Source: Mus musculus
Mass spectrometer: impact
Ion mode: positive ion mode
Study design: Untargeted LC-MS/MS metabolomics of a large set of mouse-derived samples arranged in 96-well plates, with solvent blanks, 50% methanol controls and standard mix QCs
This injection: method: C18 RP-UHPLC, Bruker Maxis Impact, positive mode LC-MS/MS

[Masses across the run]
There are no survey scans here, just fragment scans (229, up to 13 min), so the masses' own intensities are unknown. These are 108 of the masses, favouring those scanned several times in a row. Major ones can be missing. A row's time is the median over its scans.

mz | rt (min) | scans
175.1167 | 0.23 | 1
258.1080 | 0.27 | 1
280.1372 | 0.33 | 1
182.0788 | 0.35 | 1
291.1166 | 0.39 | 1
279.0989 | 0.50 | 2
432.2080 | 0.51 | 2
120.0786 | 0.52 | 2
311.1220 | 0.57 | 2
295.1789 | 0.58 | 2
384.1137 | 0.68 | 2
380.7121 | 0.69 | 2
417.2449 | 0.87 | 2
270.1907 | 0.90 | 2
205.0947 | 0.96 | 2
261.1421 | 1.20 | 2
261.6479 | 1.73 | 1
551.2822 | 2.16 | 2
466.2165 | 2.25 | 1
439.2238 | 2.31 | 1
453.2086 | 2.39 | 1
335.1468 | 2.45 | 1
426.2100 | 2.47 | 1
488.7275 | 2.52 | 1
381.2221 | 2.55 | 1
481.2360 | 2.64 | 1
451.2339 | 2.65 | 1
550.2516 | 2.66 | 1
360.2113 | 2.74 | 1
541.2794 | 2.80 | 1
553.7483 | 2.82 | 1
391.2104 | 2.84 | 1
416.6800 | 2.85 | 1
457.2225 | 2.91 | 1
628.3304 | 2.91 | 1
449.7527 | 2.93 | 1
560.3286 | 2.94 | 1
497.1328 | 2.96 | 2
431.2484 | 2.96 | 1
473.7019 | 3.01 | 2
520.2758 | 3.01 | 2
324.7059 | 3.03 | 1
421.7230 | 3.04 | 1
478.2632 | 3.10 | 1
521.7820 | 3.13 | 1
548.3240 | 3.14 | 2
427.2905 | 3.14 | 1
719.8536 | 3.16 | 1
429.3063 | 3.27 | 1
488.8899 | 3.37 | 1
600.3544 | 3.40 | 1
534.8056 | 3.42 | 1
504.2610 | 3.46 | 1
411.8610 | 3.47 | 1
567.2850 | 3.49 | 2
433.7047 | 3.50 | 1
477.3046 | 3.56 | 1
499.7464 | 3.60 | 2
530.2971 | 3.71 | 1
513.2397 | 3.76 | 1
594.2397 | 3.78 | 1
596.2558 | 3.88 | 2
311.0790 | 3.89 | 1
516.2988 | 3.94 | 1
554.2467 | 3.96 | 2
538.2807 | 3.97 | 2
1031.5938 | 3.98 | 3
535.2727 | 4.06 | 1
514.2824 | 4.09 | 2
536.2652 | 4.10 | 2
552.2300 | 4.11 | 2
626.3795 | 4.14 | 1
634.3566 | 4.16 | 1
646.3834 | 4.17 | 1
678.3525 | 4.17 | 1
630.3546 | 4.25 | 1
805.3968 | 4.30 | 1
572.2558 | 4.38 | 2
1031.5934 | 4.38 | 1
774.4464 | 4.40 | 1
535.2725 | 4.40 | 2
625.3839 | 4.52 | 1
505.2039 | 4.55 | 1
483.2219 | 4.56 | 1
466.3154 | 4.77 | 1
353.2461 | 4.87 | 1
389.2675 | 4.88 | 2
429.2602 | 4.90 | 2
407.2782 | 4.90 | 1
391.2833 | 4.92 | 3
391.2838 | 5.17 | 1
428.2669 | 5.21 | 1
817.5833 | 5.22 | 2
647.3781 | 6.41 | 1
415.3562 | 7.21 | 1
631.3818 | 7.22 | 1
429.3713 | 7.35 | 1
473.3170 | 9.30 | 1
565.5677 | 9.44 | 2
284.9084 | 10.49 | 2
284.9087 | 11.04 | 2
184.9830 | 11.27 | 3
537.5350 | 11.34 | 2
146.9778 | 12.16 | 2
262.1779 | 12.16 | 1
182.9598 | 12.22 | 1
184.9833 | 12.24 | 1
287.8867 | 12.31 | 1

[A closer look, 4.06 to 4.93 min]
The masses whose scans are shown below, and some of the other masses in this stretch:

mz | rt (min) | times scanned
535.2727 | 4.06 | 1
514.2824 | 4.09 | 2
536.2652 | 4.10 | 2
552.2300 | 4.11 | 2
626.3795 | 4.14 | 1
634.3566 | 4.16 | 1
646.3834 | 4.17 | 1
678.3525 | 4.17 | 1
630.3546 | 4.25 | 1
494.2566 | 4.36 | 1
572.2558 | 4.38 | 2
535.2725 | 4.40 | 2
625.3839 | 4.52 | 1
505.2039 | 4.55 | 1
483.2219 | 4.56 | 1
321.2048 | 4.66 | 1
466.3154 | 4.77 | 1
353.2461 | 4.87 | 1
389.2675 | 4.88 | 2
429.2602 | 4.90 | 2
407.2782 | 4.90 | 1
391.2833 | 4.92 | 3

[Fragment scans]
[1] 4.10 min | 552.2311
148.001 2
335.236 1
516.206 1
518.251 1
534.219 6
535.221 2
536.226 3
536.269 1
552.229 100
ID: Precursor loses H2O to 534.219, 2 H2O to 516.206. Formula candidates: C34H35NO4P+ 0.78.

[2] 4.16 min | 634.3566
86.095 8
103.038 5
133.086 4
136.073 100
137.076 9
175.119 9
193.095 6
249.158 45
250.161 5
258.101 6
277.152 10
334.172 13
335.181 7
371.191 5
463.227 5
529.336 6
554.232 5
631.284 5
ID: Best ion formula, uncertain: C35H48N5O6+. Another ion of the same compound would help confirm this.

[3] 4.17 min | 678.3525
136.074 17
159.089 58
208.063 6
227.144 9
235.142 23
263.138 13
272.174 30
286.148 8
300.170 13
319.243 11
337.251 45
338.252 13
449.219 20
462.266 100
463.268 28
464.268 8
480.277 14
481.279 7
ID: Tentatively CC(CCC(=O)NCCS(=O)(=O)O)C1CCC2C3C(O)CC4CC(OC5OC(CO)C(O)C(O)C5O)CCC4(C)C3CC(O)C12C or a related isomer (C32H55NO12S, [M+H]+).
Structure candidates for C32H55NO12S [M+H]+, most likely first:
  0.18 CC(CCC(=O)NCCS(=O)(=O)O)C1CCC2C3C(O)CC4CC(OC5OC(CO)C(O)C(O)C5O)CCC4(C)C3CC(O)C12C
  0.82 other

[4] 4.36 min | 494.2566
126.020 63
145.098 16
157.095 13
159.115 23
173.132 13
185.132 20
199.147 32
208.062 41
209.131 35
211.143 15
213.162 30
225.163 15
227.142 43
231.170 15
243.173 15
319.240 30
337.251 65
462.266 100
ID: Unassigned.

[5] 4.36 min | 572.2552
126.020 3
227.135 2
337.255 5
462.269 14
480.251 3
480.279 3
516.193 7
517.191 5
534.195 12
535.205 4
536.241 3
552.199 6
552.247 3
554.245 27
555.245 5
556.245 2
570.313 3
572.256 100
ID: Precursor loses H2O to 554.245, HF to 552.247, C4H8 to 516.193.

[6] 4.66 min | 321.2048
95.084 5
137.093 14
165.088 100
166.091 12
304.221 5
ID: [M+H]+ of C19H28O4; best candidate, uncertain: 5'-Carboxy-alpha-chromanol, Cc1c(C)c2c(c(C)c1O)CCC(C)(CCCC(C)C(=O)O)O2.
Structure candidates for C19H28O4 [M+H]+, most likely first:
  0.62 5'-Carboxy-alpha-chromanol, Cc1c(C)c2c(c(C)c1O)CCC(C)(CCCC(C)C(=O)O)O2
  0.05 Cc1c(C)c2c(c(C)c1O)CCC(C)(CCC(=O)OC(C)C)O2
  0.33 other

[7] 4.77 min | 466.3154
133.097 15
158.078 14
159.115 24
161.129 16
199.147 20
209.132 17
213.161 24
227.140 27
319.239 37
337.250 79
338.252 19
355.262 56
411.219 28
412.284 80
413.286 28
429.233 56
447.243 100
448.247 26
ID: Precursor loses 3 H2O to 412.284. Fragments: 412.284 C26H38NO3+, 355.262 C24H35O2+, 337.250 C24H33O+, 319.239 C24H31+. Ion formula C26H44NO6+; adduct and structure open. Likely class: Steroids and steroid derivatives.

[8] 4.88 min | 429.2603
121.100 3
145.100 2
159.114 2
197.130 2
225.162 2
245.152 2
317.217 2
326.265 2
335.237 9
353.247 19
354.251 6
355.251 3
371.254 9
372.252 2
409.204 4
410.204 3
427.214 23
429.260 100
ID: Assigned ions: 353.247 C24H33O2+, 121.100 C9H13+. Ion formula C24H38NaO5+; adduct and structure open.

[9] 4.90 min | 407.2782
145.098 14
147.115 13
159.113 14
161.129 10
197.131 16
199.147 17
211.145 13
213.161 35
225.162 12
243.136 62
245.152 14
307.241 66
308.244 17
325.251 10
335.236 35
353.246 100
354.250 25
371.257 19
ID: Fragments: 353.246 C24H33O2+, 335.236 C24H31O+, 307.241 C23H31+. 3-alpha-7-beta-12-keto, C24H38O5, [M+H]+, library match (level 2). SMILES CC(CCC(=O)O)C1CCC2C3C(O)CC4CC(O)CCC4(C)C3CC(=O)C12C. Belongs to Lipids and lipid-like molecules / Steroids and steroid derivatives.

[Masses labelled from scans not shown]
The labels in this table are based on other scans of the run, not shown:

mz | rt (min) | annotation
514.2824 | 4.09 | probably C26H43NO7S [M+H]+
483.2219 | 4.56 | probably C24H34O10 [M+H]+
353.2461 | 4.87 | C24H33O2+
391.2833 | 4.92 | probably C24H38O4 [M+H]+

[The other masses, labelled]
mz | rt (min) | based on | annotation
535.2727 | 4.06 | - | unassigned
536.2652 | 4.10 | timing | probably [M+Na]+ of the molecule that gives 514.2824 (C26H43NO7S)
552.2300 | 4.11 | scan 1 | unassigned
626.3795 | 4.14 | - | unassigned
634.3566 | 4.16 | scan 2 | tentatively C35H48N5O6+
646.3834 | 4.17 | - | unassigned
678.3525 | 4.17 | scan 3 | tentatively CC(CCC(=O)NCCS(=O)(=O)O)C1CCC2C3C(O)CC4CC(OC5OC(CO)C(O)C(O)C5O)CCC4(C)C3CC(O)C12C or an isomer, C32H55NO12S [M+H]+
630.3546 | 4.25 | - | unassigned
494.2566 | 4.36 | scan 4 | unassigned
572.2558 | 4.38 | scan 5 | unassigned
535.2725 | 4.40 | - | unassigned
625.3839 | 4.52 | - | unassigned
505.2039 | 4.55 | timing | probably [M+Na]+ of the molecule that gives 483.2219 (C24H34O10)
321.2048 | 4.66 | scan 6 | tentatively 5'-Carboxy-alpha-chromanol, C19H28O4 [M+H]+
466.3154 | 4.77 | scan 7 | C26H44NO6+
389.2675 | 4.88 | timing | probably [M+H-H2O]+ of the molecule that gives 407.2782 (putatively 3-alpha-7-beta-12-keto)
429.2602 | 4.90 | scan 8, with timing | probably [M+Na]+ of the molecule that gives 407.2782 (putatively 3-alpha-7-beta-12-keto)
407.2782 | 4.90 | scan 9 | putatively 3-alpha-7-beta-12-keto, C24H38O5 [M+H]+

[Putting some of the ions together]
- At 4.09 min, 2 masses probably come from one molecule, C26H43NO7S: 514.2824 [M+H]+ and 536.2652 [M+Na]+.
- At 4.56 min, 2 masses probably come from one molecule, C24H34O10: 483.2219 [M+H]+ and 505.2039 [M+Na]+.
- At 4.90 min, 3 masses probably come from one molecule, putatively 3-alpha-7-beta-12-keto (C24H38O5): 407.2782 [M+H]+, 429.2602 [M+Na]+ and 389.2675 [M+H-H2O]+.